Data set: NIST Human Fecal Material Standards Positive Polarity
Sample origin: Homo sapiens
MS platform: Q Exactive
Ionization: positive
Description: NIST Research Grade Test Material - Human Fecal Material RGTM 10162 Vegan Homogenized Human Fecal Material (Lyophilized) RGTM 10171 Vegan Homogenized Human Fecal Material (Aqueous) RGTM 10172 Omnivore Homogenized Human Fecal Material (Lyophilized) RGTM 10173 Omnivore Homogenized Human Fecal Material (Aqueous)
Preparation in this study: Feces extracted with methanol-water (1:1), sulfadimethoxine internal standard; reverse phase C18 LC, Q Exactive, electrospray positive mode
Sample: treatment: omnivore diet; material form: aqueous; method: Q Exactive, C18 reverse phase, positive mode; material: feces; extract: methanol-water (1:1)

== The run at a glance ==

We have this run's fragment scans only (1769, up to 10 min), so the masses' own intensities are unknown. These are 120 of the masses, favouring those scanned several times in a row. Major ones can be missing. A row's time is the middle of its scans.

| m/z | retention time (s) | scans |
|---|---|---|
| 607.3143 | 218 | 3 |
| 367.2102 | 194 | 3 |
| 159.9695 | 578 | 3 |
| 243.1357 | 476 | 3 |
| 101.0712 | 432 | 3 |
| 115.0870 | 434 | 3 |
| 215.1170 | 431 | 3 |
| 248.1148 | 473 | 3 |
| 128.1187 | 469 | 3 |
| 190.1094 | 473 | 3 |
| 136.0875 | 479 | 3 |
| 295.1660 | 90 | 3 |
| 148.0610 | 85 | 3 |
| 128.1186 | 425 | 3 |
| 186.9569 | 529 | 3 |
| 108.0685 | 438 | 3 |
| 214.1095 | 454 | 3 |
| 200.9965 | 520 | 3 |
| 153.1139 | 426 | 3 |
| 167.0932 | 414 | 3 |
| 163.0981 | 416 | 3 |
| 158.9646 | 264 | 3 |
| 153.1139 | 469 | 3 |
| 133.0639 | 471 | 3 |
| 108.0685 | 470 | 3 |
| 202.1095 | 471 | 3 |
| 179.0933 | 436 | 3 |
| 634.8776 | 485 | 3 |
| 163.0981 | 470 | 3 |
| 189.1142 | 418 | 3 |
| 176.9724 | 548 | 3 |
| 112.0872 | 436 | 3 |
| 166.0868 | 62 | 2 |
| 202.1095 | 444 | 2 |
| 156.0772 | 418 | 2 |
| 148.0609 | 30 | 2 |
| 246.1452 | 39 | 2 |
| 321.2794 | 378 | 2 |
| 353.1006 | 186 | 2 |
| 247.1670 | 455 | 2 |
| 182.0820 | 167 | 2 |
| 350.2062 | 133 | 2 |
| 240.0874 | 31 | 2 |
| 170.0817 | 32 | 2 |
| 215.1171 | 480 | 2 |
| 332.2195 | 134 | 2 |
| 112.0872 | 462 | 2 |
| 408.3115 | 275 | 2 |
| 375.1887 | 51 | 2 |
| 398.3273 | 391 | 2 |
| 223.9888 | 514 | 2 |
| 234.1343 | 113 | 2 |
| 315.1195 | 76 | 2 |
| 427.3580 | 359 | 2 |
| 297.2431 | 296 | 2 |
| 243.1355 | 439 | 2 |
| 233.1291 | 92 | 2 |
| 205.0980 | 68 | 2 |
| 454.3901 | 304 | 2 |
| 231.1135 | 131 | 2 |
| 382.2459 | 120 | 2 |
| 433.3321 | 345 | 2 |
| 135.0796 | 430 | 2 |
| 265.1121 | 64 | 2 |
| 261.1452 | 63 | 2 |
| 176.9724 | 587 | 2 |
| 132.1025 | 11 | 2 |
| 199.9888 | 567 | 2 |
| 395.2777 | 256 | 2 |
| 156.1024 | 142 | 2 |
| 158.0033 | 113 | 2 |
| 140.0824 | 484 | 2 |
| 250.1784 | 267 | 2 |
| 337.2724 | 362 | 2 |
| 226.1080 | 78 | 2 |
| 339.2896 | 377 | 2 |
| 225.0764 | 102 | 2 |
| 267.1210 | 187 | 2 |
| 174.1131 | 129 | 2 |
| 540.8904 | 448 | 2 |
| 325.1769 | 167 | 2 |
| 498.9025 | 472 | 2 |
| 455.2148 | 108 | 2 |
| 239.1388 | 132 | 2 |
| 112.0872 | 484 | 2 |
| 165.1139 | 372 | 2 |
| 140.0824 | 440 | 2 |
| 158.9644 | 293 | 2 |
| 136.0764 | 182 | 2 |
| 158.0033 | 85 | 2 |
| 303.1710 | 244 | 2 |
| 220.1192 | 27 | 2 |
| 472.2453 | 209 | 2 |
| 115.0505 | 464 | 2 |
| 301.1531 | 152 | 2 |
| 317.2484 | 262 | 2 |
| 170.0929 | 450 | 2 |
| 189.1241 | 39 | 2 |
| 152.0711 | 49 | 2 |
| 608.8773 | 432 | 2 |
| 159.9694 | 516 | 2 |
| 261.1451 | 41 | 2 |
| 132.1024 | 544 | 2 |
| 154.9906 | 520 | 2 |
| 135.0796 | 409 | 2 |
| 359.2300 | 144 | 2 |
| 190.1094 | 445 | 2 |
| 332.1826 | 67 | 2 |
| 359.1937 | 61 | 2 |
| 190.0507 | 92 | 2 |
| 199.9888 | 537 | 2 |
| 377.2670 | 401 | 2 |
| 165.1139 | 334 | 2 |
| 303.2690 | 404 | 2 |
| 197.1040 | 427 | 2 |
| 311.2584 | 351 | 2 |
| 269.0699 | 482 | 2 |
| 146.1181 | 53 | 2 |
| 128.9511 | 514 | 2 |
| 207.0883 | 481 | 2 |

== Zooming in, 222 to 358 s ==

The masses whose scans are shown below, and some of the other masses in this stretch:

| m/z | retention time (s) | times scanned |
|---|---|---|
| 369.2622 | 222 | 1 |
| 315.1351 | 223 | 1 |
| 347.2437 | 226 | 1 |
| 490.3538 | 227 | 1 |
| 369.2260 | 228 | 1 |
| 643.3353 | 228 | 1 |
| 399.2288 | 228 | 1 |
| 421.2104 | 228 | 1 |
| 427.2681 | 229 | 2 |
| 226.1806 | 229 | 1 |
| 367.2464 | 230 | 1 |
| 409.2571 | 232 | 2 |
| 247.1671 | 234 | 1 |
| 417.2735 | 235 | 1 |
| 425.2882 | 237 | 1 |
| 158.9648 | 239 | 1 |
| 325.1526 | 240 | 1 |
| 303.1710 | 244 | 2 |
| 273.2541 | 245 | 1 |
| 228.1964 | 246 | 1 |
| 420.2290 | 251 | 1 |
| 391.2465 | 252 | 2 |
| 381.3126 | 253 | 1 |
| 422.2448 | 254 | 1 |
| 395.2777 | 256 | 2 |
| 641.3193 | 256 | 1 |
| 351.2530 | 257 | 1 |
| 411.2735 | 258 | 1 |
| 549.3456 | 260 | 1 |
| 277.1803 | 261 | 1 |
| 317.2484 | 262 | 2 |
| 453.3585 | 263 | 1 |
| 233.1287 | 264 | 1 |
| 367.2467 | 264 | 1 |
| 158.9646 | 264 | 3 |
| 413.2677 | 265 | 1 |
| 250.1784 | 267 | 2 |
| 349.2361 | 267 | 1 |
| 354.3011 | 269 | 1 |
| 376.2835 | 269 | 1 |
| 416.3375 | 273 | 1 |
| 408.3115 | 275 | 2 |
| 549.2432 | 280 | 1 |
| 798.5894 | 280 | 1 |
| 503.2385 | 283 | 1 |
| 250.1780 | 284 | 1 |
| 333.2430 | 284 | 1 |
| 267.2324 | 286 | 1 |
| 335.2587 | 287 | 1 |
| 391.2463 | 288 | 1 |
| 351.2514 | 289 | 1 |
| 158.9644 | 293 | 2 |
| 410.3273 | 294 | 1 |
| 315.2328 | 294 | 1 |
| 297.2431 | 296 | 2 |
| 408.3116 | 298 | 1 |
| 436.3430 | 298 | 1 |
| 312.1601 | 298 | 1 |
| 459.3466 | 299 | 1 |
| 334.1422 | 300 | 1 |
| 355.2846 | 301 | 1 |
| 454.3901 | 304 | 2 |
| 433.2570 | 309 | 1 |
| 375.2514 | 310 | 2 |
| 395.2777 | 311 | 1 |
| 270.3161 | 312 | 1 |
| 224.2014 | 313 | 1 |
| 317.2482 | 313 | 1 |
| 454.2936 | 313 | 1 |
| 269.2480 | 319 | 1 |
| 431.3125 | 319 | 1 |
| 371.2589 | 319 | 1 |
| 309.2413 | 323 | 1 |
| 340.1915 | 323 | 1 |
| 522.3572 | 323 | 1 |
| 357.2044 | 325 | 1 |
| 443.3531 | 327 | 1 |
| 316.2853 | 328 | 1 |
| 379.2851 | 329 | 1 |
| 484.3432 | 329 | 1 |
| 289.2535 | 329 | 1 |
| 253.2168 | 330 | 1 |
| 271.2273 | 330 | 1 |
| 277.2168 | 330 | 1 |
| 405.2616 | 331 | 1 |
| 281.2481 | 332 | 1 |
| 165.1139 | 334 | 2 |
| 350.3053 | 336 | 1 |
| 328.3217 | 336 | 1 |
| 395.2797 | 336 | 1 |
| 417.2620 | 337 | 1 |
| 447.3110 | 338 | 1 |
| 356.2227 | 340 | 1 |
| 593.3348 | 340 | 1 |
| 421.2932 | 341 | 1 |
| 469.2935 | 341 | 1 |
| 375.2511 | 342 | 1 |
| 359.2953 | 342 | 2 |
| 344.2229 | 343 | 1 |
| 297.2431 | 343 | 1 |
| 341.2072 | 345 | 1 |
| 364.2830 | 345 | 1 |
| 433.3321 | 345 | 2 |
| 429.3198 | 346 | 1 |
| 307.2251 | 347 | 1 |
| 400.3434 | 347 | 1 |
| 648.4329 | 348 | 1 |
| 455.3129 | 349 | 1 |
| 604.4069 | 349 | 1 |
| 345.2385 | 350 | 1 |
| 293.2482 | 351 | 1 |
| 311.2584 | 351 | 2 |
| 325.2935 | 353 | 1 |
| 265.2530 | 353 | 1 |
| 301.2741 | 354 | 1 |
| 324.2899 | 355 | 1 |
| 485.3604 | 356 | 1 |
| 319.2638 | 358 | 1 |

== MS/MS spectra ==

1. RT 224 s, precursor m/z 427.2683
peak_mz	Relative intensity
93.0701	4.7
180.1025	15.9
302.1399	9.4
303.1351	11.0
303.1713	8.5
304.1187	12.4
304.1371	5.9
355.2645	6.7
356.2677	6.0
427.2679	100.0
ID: Fragments with one fitting formula: 93.0701 C7H9+.

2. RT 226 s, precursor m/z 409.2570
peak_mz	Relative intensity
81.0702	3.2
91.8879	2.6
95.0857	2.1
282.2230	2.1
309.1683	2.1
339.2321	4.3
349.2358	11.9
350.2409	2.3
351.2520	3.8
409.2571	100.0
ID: Best ion formula, uncertain: C21H38NaO6+.

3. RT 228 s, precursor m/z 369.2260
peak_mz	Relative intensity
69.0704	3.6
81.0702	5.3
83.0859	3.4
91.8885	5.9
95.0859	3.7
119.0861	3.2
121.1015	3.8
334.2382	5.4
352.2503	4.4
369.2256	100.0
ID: The ion is C18H34NaO6+. Another ion of the same compound would help confirm this.

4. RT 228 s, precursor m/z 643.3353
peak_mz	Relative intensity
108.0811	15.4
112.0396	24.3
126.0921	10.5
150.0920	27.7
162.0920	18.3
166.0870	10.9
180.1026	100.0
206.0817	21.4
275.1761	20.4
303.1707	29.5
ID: Candidate ion formulas, none certain: C33H47N4O9+ 0.09. Fragments with one fitting formula: 166.0870 C9H12NO2+, 150.0920 C9H12NO+, 126.0921 C7H12NO+, 112.0396 C5H6NO2+, 108.0811 C7H10N+.

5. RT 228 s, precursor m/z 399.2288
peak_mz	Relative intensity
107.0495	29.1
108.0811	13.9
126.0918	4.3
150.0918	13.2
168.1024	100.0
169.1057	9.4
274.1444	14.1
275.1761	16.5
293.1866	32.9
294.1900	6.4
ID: C23H31N2O4+; most likely C23H30N2O4 as [M+H]+. No structure assigned. Estimated probability 0.85.
Annotated peaks: 107.0495: C7H7O+; 108.0811: C7H10N+; 126.0918: C7H12NO+; 150.0918: C9H12NO+; 168.1024: C9H14NO2+; 274.1444: C16H20NO3+; 275.1761: C16H23N2O2+; 293.1866: C16H25N2O3+

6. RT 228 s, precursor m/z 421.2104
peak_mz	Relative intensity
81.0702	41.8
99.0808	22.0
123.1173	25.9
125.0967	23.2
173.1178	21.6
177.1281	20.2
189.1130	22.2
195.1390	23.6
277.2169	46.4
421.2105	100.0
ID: Elutes with scan 5, and the two masses fit one molecule, C23H30N2O4, as [M+H]+ there and [M+Na]+ here. So this ion is probably C23H30N2NaO4+.
Annotated peaks: 81.0702: C6H9+; 99.0808: C6H11O+; 123.1173: C9H15+; 125.0967: C8H13O+; 173.1178: C9H17O3+; 177.1281: C12H17O+; 189.1130: C9H17O4+; 195.1390: C12H19O2+; 421.2105: C23H30N2NaO4+ (precursor)

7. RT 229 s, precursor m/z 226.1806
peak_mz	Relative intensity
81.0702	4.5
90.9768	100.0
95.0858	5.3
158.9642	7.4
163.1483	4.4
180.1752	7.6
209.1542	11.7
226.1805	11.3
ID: Best ion formula, uncertain: C13H24NO2+. Much of the strong signal is not assigned to this ion.

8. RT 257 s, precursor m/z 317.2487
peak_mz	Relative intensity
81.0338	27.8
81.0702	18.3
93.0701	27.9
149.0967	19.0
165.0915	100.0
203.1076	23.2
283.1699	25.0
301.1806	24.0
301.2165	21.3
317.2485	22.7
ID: The ion is C21H33O2+. Estimated probability 0.99.
Annotated peaks: 81.0338: C5H5O+; 81.0702: C6H9+; 93.0701: C7H9+; 149.0967: C10H13O+; 165.0915: C10H13O2+; 203.1076: C13H15O2+; 301.2165: C20H29O2+; 317.2485: C21H33O2+ (precursor)

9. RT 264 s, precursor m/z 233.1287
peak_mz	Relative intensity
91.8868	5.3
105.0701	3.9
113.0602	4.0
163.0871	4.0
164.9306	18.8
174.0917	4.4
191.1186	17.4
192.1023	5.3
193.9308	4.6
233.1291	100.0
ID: Best ion formula, uncertain: C13H17N2O2+. Estimated probability 0.74.
Annotated peaks: 105.0701: C8H9+; 113.0602: C6H9O2+; 163.0871: C9H11N2O+; 174.0917: C11H12NO+; 191.1186: C11H15N2O+; 192.1023: C11H14NO2+; 233.1291: C13H17N2O2+ (precursor)

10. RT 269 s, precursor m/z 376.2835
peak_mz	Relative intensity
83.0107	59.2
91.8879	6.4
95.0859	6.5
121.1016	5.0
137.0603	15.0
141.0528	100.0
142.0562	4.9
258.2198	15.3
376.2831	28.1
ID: C21H39NNaO3+; most likely C21H39NO3 as [M+Na]+. No structure assigned. Another ion of the same compound would help confirm this. Estimated probability 0.84.
Annotated peaks: 83.0107: C2H4NaO2+; 95.0859: C7H11+; 121.1016: C9H13+; 137.0603: C8H9O2+; 141.0528: C5H10NaO3+; 258.2198: C16H29NNa+; 376.2831: C21H39NNaO3+ (precursor)

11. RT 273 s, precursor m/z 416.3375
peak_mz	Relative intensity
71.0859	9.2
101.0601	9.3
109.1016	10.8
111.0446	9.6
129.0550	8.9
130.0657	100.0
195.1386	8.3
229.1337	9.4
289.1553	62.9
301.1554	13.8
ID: Fragments with one fitting formula: 130.0657 C9H8N+, 129.0550 C6H9O3+, 111.0446 C6H7O2+, 109.1016 C8H13+, 101.0601 C5H9O2+, 71.0859 C5H11+. Commonly read as 130.0657 (indole methylene), though other structures fit.

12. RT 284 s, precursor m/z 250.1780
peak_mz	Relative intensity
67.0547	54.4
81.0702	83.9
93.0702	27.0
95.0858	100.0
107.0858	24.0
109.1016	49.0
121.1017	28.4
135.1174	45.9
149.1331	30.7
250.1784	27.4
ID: Fragments with one fitting formula: 109.1016 C8H13+, 95.0858 C7H11+, 81.0702 C6H9+, 67.0547 C5H7+.

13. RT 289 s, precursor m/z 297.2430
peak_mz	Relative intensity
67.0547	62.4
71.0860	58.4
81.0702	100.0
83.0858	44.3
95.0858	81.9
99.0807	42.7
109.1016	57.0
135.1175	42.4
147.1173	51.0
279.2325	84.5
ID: Tentatively the lipid FA 18:1;O2 (C18H34O4, [M+H-H2O]+). Estimated probability 0.54.
Annotated peaks: 67.0547: C5H7+; 71.0860: C5H11+; 81.0702: C6H9+; 83.0858: C6H11+; 95.0858: C7H11+; 99.0807: C6H11O+; 109.1016: C8H13+; 135.1175: C10H15+; 147.1173: C11H15+; 279.2325: C18H31O2+

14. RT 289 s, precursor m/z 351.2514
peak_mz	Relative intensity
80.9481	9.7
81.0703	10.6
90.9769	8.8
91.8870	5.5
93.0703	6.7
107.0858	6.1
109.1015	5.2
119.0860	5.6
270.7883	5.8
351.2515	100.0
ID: Best ion formula, uncertain: C19H36NaO4+. A better scan would help confirm this. Estimated probability 0.79.
Annotated peaks: 81.0703: C6H9+; 93.0703: C7H9+; 107.0858: C8H11+; 109.1015: C8H13+; 119.0860: C9H11+; 351.2515: C19H36NaO4+ (precursor)

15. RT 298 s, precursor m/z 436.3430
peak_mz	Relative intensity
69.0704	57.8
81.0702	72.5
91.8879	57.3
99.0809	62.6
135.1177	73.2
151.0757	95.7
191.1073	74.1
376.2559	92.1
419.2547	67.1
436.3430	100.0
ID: [M+NH4]+ of C26H42O4; best candidate, uncertain: Maxacalcitol, C=C1C(=CC=C2CCCC3(C)C2CCC3C(C)OCCC(C)(C)O)CC(O)CC1O. Estimated probability 0.56.
Annotated peaks: 69.0704: C5H9+; 81.0702: C6H9+; 99.0809: C6H11O+; 135.1177: C10H15+; 151.0757: C9H11O2+; 191.1073: C12H15O2+; 436.3430: C26H46NO4+ (precursor)
Structure candidates for C26H42O4 [M+NH4]+, most likely first: Maxacalcitol, C=C1C(=CC=C2CCCC3(C)C2CCC3C(C)OCCC(C)(C)O)CC(O)CC1O (0.56); C=C1C(=CC=C2CCCC3(C)C2CCC3C(C)COCC(C)(C)O)CC(O)CC1O (0.04); not listed (0.40)

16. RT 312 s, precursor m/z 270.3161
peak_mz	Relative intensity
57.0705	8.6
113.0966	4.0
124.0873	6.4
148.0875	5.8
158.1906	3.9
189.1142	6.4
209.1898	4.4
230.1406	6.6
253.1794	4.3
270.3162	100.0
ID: The ion is C18H40N+.

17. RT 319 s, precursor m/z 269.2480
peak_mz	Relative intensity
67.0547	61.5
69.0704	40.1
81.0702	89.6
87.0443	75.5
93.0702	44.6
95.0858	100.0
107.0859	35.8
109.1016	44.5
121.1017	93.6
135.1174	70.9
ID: The ion is C17H33O2+. Estimated probability 1.00.
Annotated peaks: 67.0547: C5H7+; 69.0704: C5H9+; 81.0702: C6H9+; 87.0443: C4H7O2+; 93.0702: C7H9+; 95.0858: C7H11+; 107.0859: C8H11+; 109.1016: C8H13+; 121.1017: C9H13+; 135.1174: C10H15+

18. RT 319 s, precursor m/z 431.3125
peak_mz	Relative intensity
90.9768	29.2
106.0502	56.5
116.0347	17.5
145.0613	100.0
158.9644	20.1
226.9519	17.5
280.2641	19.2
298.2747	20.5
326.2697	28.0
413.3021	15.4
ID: C22H43N2O6+; most likely C22H42N2O6 as [M+H]+. No structure assigned. Estimated probability 0.99. Likely class: Carboxylic acids and derivatives.
Annotated peaks: 106.0502: C3H8NO3+; 116.0347: C4H6NO3+; 145.0613: C5H9N2O3+; 280.2641: C18H34NO+; 298.2747: C18H36NO2+; 326.2697: C19H36NO3+; 413.3021: C22H41N2O5+

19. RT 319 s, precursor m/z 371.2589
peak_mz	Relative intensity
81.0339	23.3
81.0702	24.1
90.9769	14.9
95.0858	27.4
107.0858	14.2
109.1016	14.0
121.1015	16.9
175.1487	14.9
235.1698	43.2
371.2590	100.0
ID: The ion is C24H35O3+. Estimated probability 1.00. Likely class: Steroids and steroid derivatives.
Annotated peaks: 81.0339: C5H5O+; 81.0702: C6H9+; 95.0858: C7H11+; 107.0858: C8H11+; 109.1016: C8H13+; 121.1015: C9H13+; 175.1487: C13H19+; 235.1698: C15H23O2+; 371.2590: C24H35O3+ (precursor)

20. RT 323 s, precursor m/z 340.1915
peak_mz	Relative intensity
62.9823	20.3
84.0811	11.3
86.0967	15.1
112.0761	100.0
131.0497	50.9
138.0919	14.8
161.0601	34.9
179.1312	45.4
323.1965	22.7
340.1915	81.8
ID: The ion is C21H26NO3+. Estimated probability 0.99. Likely class: Benzodioxoles.
Annotated peaks: 84.0811: C5H10N+; 86.0967: C5H12N+; 112.0761: C6H10NO+; 131.0497: C9H7O+; 138.0919: C8H12NO+; 161.0601: C10H9O2+; 179.1312: C11H17NO+•; 340.1915: C21H26NO3+ (precursor)

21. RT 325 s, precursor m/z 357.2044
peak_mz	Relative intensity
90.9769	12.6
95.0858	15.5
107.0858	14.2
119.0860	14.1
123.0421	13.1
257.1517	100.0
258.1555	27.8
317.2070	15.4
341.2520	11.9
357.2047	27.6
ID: C20H30NaO4+; most likely C20H30O4 as [M+Na]+. No structure assigned. Estimated probability 0.96.
Annotated peaks: 95.0858: C7H11+; 107.0858: C8H11+; 119.0860: C9H11+; 123.0421: C5H8NaO2+; 257.1517: C15H22NaO2+; 357.2047: C20H30NaO4+ (precursor)
Structure candidates for C20H30O4 [M+Na]+, most likely first: CC=C(C)C(=O)OC1C=C(C(=O)O)CCC=C(C)CCCC1(C)C (0.23); Lapidine, CC=C(C)C(=O)OC1CC(C)=CC(=O)C2(C)CCC(O)(C(C)C)C12 (0.08); not listed (0.69)

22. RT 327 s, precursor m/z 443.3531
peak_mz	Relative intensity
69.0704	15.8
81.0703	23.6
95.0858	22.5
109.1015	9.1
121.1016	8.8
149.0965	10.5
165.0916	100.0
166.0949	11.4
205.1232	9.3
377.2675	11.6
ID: The ion is C29H47O3+. Estimated probability 1.00. Likely class: Prenol lipids.
Annotated peaks: 69.0704: C5H9+; 81.0703: C6H9+; 95.0858: C7H11+; 109.1015: C8H13+; 121.1016: C9H13+; 149.0965: C10H13O+; 165.0916: C10H13O2+; 205.1232: C13H17O2+
Structure candidates, most likely first: 13'-carboxy-alpha-tocopherol, Cc1c(C)c2c(c(C)c1O)CCC(C)(CCCC(C)CCCC(C)CCCC(C)C(=O)O)O2 as [M+H-H2O]+ (0.17); CC(C)=CCCC(C)=CCCC(C)=CCCC(C)(O)CCc1c(C)c(O)c(C)c(C)c1O as [M+H]+ (0.06); CC(C=O)=CCCC(C)CCCC(C)CCCC1(C)CCc2c(C)c(O)c(C)c(C)c2O1 as [M+H]+ (in silico) (0.04); not listed (0.73)

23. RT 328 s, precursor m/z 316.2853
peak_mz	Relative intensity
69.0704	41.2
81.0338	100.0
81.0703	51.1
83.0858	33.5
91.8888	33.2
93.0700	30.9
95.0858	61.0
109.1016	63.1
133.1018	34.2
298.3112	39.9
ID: The ion is C18H38NO3+. Estimated probability 0.97. Likely class: Fatty Acyls.
Annotated peaks: 69.0704: C5H9+; 81.0338: C5H5O+; 81.0703: C6H9+; 83.0858: C6H11+; 93.0700: C7H9+; 95.0858: C7H11+; 109.1016: C8H13+; 133.1018: C10H13+

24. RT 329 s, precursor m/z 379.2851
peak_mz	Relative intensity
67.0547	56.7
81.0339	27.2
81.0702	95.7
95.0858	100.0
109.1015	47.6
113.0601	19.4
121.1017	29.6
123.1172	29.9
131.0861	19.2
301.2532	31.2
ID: Level 3: related to MG 18:3, with +C2H2 (+26.0157 Da). Formula C23H38O4, [M+H]+. Treat the relationship as a lead only.
Annotated peaks: 67.0547: C5H7+; 81.0702: C6H9+; 95.0858: C7H11+; 109.1015: C8H13+; 121.1017: C9H13+; 123.1172: C9H15+; 131.0861: C10H11+

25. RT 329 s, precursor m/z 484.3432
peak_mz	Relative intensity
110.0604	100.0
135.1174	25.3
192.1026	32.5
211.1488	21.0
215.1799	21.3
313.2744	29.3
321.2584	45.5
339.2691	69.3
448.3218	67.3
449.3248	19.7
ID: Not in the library, but it fragments like Phe-DCA (CC(CCC(=O)NC(Cc1ccccc1)C(=O)O)C1CCC2C3CCC4CC(O)CCC4(C)C3CC(O)C12C) offset by -56.0262 = -C3H4O. So [M+H]+ of C30H45NO4. The scaffold is a hypothesis.
Annotated peaks: 110.0604: C6H8NO+; 135.1174: C10H15+; 192.1026: C11H14NO2+; 211.1488: C16H19+; 215.1799: C16H23+; 321.2584: C24H33+; 339.2691: C24H35O+; 448.3218: C30H42NO2+

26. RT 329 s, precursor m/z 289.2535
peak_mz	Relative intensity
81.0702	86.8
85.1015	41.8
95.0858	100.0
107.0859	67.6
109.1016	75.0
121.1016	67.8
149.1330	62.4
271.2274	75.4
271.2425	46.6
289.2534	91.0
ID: The ion is C20H33O+. Estimated probability 1.00.
Annotated peaks: 81.0702: C6H9+; 85.1015: C6H13+; 95.0858: C7H11+; 107.0859: C8H11+; 109.1016: C8H13+; 121.1016: C9H13+; 149.1330: C11H17+; 271.2425: C20H31+; 289.2534: C20H33O+ (precursor)

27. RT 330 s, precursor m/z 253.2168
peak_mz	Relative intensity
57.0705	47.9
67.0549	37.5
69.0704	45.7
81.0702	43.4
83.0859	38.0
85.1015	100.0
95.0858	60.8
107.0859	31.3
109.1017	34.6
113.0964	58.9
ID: The ion is C16H29O2+. Estimated probability 1.00. Likely class: Fatty Acyls.
Annotated peaks: 57.0705: C4H9+; 67.0549: C5H7+; 69.0704: C5H9+; 81.0702: C6H9+; 83.0859: C6H11+; 85.1015: C6H13+; 95.0858: C7H11+; 107.0859: C8H11+; 109.1017: C8H13+; 113.0964: C7H13O+

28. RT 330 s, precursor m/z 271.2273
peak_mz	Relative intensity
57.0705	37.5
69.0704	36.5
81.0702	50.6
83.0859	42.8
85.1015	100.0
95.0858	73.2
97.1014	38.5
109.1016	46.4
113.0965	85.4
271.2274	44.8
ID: C16H31O3+; most likely C16H30O3 as [M+H]+. No structure assigned. Estimated probability 0.95. Likely class: Fatty Acyls.
Annotated peaks: 57.0705: C4H9+; 69.0704: C5H9+; 81.0702: C6H9+; 83.0859: C6H11+; 85.1015: C6H13+; 95.0858: C7H11+; 97.1014: C7H13+; 109.1016: C8H13+; 113.0965: C7H13O+; 271.2274: C16H31O3+ (precursor)

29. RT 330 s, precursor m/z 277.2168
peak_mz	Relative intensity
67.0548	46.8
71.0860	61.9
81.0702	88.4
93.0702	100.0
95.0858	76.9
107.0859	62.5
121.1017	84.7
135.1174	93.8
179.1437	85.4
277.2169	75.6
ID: The ion is C18H29O2+. Estimated probability 1.00.
Annotated peaks: 67.0548: C5H7+; 71.0860: C5H11+; 81.0702: C6H9+; 93.0702: C7H9+; 95.0858: C7H11+; 107.0859: C8H11+; 121.1017: C9H13+; 135.1174: C10H15+; 179.1437: C12H19O+; 277.2169: C18H29O2+ (precursor)

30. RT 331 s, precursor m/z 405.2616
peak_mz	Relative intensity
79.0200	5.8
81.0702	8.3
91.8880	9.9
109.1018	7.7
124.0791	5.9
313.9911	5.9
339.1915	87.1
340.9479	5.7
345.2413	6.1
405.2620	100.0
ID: Best ion formula, uncertain: C22H38NaO5+. Another ion of the same compound would help confirm this.

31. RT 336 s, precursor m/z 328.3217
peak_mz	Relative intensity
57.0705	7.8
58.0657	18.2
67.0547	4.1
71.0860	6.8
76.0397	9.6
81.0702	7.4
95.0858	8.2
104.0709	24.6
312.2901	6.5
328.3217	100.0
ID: C20H42NO2+; most likely C20H41NO2 as [M+H]+. No structure assigned. Estimated probability 0.70.
Annotated peaks: 57.0705: C4H9+; 58.0657: C3H8N+; 67.0547: C5H7+; 71.0860: C5H11+; 76.0397: C2H6NO2+; 81.0702: C6H9+; 95.0858: C7H11+; 104.0709: C4H10NO2+; 312.2901: C19H38NO2+; 328.3217: C20H42NO2+ (precursor)
Structure candidates for C20H41NO2 [M+H]+, most likely first: carboxymethyl-hexadecyl-dimethylazanium, CCCCCCCCCCCCCCCC[N+](C)(C)CC(=O)[O-] (0.11); not listed (0.89)

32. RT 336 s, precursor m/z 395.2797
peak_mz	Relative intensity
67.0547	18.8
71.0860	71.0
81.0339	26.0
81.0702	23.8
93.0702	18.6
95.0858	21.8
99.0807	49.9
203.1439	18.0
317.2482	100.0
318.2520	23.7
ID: C23H39O5+; most likely C23H38O5 as [M+H]+. No structure assigned. Another ion of the same compound would help confirm this. Estimated probability 0.90.
Annotated peaks: 67.0547: C5H7+; 71.0860: C5H11+; 81.0339: C5H5O+; 81.0702: C6H9+; 93.0702: C7H9+; 95.0858: C7H11+; 99.0807: C6H11O+; 203.1439: C14H19O+; 317.2482: C21H33O2+

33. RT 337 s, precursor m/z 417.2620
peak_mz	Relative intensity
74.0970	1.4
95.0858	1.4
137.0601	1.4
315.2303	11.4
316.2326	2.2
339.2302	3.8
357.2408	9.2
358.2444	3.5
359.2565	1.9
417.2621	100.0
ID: Comes out with scan 32, and the two masses fit one molecule, C23H38O5, as [M+H]+ there and [M+Na]+ here. The ion is then C23H38NaO5+.
Annotated peaks: 95.0858: C7H11+; 137.0601: C8H9O2+; 315.2303: C19H32NaO2+; 339.2302: C21H32NaO2+; 357.2408: C21H34NaO3+; 359.2565: C21H36NaO3+; 417.2621: C23H38NaO5+ (precursor)

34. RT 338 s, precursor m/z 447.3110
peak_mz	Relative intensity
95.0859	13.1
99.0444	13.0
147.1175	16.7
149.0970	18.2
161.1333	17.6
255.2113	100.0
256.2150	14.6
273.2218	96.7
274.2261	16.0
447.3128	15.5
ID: C27H43O5+; most likely C27H42O5 as [M+H]+. No structure assigned. Estimated probability 0.94.
Annotated peaks: 95.0859: C7H11+; 99.0444: C5H7O2+; 147.1175: C11H15+; 149.0970: C10H13O+; 161.1333: C12H17+; 255.2113: C19H27+; 273.2218: C19H29O+; 447.3128: C27H43O5+ (precursor)

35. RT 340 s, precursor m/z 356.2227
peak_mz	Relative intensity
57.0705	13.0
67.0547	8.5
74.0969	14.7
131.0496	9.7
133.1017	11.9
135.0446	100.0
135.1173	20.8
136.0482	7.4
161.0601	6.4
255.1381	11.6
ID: The ion is C22H30NO3+. Estimated probability 1.00. Likely class: Benzodioxoles.
Annotated peaks: 57.0705: C4H9+; 67.0547: C5H7+; 74.0969: C4H12N+; 131.0496: C9H7O+; 133.1017: C10H13+; 135.0446: C8H7O2+; 135.1173: C10H15+; 161.0601: C10H9O2+; 255.1381: C17H19O2+

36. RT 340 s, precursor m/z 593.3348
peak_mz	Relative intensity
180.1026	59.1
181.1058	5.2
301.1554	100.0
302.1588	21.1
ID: The ion is C33H45N4O6+. Estimated probability 1.00. Likely class: Tetrapyrroles and derivatives.
Annotated peaks: 180.1026: C10H14NO2+; 301.1554: C17H21N2O3+

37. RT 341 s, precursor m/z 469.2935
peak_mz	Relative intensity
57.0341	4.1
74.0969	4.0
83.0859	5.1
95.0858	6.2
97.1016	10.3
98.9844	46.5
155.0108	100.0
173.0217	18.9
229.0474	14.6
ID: Comes out with scan 34, and together they fit one molecule, C27H42O5, as [M+H]+ there and [M+Na]+ here. From this scan alone: [M+H]+ of LPG O-16:1, C22H45O8P. Estimated probability 0.91.
Annotated peaks: 57.0341: C3H5O+; 83.0859: C6H11+; 95.0858: C7H11+; 97.1016: C7H13+; 98.9844: H4O4P+; 155.0108: C3H8O5P+; 173.0217: C3H10O6P+; 229.0474: C6H14O7P+

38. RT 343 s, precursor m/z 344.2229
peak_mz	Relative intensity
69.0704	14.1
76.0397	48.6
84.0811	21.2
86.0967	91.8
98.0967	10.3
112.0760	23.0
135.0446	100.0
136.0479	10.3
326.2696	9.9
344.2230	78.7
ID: C21H30NO3+; most likely C21H29NO3 as [M+H]+. No structure assigned. Estimated probability 0.98. Likely class: Benzodioxoles.
Annotated peaks: 69.0704: C5H9+; 76.0397: C2H6NO2+; 84.0811: C5H10N+; 86.0967: C5H12N+; 98.0967: C6H12N+; 112.0760: C6H10NO+; 135.0446: C8H7O2+; 344.2230: C21H30NO3+ (precursor)

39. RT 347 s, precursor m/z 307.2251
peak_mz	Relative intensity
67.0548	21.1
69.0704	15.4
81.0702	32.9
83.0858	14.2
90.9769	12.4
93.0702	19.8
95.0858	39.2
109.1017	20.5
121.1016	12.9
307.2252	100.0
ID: The ion is C17H32NaO3+. Another ion of the same compound would help confirm this. Estimated probability 0.90.
Annotated peaks: 67.0548: C5H7+; 69.0704: C5H9+; 81.0702: C6H9+; 83.0858: C6H11+; 93.0702: C7H9+; 95.0858: C7H11+; 109.1017: C8H13+; 121.1016: C9H13+; 307.2252: C17H32NaO3+ (precursor)

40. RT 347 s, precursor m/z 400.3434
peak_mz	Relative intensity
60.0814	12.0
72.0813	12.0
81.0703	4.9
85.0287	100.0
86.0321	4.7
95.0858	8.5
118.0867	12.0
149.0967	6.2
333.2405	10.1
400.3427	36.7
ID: acylcarnitine; CAR 16:0; C23H45NO4; [M+H]+.
Annotated peaks: 60.0814: C3H10N+; 72.0813: C4H10N+; 81.0703: C6H9+; 85.0287: C4H5O2+; 95.0858: C7H11+; 118.0867: C5H12NO2+; 149.0967: C10H13O+; 400.3427: C23H46NO4+ (precursor)

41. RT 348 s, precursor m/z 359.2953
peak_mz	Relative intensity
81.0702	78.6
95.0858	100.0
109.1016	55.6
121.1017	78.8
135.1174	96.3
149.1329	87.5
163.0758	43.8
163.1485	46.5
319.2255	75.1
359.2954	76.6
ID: The ion is C24H39O2+. Estimated probability 1.00. Likely class: Steroids and steroid derivatives.
Annotated peaks: 81.0702: C6H9+; 95.0858: C7H11+; 109.1016: C8H13+; 121.1017: C9H13+; 135.1174: C10H15+; 149.1329: C11H17+; 163.0758: C10H11O2+; 163.1485: C12H19+; 359.2954: C24H39O2+ (precursor)

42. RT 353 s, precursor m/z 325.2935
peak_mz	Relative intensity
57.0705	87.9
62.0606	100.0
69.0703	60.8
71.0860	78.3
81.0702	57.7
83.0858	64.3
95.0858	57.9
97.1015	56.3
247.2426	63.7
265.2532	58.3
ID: Tentatively the lipid NAE 18:2 (C20H37NO2, [M+H]+). The selected precursor is its M+1 isotope peak. Estimated probability 0.51.

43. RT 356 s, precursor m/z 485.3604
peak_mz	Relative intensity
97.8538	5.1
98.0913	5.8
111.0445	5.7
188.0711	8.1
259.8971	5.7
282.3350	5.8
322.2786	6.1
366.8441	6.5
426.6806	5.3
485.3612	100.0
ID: The ion is C29H50NaO4+. Another ion of the same compound would help confirm this.

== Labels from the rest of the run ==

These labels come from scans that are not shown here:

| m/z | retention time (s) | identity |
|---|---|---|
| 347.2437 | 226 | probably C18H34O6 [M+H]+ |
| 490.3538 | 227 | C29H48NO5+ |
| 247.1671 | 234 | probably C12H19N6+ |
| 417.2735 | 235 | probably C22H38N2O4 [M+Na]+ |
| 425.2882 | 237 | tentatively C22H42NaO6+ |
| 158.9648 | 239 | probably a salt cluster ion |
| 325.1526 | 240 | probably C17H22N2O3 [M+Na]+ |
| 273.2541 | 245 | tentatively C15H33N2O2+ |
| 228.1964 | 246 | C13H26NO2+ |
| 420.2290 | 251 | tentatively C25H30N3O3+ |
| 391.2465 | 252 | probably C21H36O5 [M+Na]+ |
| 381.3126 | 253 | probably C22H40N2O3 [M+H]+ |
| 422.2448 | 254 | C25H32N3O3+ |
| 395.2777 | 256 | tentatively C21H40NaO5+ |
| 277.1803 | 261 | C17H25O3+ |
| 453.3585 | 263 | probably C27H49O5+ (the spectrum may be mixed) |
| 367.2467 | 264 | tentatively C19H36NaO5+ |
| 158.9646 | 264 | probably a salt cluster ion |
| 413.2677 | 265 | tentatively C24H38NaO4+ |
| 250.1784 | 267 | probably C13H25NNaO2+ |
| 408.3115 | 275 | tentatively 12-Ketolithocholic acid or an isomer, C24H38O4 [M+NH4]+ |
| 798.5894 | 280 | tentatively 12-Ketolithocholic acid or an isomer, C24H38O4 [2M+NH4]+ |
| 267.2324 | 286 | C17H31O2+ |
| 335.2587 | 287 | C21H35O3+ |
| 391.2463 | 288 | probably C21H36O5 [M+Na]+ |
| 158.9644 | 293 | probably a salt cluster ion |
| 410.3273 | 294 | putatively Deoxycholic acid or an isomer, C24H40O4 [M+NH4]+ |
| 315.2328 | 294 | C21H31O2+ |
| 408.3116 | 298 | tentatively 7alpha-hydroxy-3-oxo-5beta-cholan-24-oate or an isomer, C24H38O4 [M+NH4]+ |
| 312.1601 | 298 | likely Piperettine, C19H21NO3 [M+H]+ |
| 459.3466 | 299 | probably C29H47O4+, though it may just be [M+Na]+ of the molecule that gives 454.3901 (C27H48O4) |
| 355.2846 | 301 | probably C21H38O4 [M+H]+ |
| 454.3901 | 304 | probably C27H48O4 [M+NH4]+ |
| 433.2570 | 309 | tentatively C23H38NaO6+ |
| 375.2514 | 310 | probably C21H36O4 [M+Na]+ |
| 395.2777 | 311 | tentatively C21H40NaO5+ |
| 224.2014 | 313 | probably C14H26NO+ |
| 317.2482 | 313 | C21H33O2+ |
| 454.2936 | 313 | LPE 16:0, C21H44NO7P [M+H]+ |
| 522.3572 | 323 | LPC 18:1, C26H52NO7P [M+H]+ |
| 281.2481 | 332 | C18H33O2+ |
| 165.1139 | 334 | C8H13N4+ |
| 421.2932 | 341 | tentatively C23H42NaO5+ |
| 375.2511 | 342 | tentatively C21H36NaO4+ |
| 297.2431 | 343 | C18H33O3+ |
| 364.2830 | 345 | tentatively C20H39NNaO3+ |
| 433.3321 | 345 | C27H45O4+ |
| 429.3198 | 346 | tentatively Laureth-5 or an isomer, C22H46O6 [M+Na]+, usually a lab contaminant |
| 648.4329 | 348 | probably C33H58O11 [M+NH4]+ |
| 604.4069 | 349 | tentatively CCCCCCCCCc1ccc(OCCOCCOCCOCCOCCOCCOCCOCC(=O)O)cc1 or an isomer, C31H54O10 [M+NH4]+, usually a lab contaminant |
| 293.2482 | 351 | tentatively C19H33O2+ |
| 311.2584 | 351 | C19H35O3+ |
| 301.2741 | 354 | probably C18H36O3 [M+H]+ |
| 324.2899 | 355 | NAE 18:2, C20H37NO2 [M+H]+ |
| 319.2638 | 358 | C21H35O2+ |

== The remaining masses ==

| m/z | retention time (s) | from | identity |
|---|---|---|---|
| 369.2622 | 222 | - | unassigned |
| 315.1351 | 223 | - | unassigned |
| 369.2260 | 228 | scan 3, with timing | probably [M+Na]+ of the molecule that gives 347.2437 (C18H34O6) |
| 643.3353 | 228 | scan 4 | unassigned |
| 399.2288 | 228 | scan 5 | probably C23H30N2O4 [M+H]+ |
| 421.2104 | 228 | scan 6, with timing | probably [M+Na]+ of the molecule that gives 399.2288 (C23H30N2O4) |
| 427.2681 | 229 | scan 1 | unassigned |
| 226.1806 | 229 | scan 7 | tentatively C13H24NO2+ (the spectrum may be mixed) |
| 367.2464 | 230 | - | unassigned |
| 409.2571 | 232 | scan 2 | tentatively C21H38NaO6+ |
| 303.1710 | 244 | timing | probably [M+H]+ of the molecule that gives 325.1526 (C17H22N2O3) |
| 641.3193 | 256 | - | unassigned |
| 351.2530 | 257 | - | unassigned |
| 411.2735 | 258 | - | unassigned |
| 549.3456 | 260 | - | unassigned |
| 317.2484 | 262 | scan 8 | C21H33O2+ |
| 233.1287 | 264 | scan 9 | tentatively C13H17N2O2+ |
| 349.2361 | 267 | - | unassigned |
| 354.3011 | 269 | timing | probably [M+H]+ of the molecule that gives 376.2835 (C21H39NO3) |
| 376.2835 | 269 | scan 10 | probably C21H39NO3 [M+Na]+ |
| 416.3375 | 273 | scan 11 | unassigned |
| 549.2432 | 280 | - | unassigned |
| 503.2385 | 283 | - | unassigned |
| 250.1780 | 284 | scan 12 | unassigned |
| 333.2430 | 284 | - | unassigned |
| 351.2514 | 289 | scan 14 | tentatively C19H36NaO4+ |
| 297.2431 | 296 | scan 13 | tentatively FA 18:1;O2, C18H34O4 [M+H-H2O]+ |
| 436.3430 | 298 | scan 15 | tentatively Maxacalcitol, C26H42O4 [M+NH4]+ |
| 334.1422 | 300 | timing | probably [M+Na]+ of the molecule that gives 312.1601 (likely Piperettine) |
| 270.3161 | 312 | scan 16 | probably C18H40N+ |
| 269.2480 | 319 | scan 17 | C17H33O2+ |
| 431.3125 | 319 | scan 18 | probably C22H42N2O6 [M+H]+ |
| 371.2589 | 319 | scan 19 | C24H35O3+ |
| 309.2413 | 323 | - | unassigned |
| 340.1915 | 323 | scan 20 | C21H26NO3+ |
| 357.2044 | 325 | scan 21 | probably C20H30O4 [M+Na]+ |
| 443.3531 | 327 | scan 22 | C29H47O3+ |
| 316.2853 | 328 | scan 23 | C18H38NO3+ |
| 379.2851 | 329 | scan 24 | probably C23H38O4 [M+H]+ |
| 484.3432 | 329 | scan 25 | probably C30H45NO4 [M+H]+ |
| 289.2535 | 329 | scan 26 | C20H33O+ |
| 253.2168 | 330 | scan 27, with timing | probably [M+H-H2O]+ of the molecule that gives 271.2273 (C16H30O3) |
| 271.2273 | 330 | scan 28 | probably C16H30O3 [M+H]+ |
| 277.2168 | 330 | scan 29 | C18H29O2+ |
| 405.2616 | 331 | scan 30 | tentatively C22H38NaO5+ |
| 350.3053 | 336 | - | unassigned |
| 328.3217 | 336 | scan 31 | probably C20H41NO2 [M+H]+ |
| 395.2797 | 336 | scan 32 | probably C23H38O5 [M+H]+ |
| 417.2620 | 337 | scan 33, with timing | probably [M+Na]+ of the molecule that gives 395.2797 (C23H38O5) |
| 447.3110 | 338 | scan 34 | probably C27H42O5 [M+H]+ |
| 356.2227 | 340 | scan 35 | C22H30NO3+ |
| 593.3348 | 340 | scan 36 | C33H45N4O6+ |
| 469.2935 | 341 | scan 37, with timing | LPG O-16:1, C22H45O8P [M+H]+, though it may just be [M+Na]+ of the molecule that gives 447.3110 (C27H42O5) |
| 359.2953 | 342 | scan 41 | C24H39O2+ |
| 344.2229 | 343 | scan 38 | probably C21H29NO3 [M+H]+ |
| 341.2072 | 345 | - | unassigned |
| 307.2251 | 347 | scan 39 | probably C17H32NaO3+ |
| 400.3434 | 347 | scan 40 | CAR 16:0, C23H45NO4 [M+H]+ |
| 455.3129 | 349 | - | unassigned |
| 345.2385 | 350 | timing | probably [M+2Na-H]+ of the molecule that gives 301.2741 (C18H36O3) |
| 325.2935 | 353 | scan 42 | perhaps an isotope peak of C20H38NO2+ |
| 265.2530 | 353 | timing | probably [M+H-2H2O]+ of the molecule that gives 301.2741 (C18H36O3) |
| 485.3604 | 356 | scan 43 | probably C29H50NaO4+ |

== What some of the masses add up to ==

- At 226 s, 2 masses probably come from one molecule, C18H34O6: 347.2437 [M+H]+ and 369.2260 [M+Na]+.
- At 228 s, 2 masses probably come from one molecule, C23H30N2O4: 399.2288 [M+H]+ and 421.2104 [M+Na]+.
- At 240 s, 2 masses probably come from one molecule, C17H22N2O3: 325.1526 [M+Na]+ and 303.1710 [M+H]+.
- At 269 s, 2 masses probably come from one molecule, C21H39NO3: 376.2835 [M+Na]+ and 354.3011 [M+H]+.
- At 298 s, 2 masses probably come from one molecule, likely Piperettine (C19H21NO3): 312.1601 [M+H]+ and 334.1422 [M+Na]+.
- At 330 s, 2 masses probably come from one molecule, C16H30O3: 271.2273 [M+H]+ and 253.2168 [M+H-H2O]+.
- At 336 s, 2 masses probably come from one molecule, C23H38O5: 395.2797 [M+H]+ and 417.2620 [M+Na]+.
- At 354 s, 3 masses probably come from one molecule, C18H36O3: 301.2741 [M+H]+, 265.2530 [M+H-2H2O]+ and 345.2385 [M+2Na-H]+.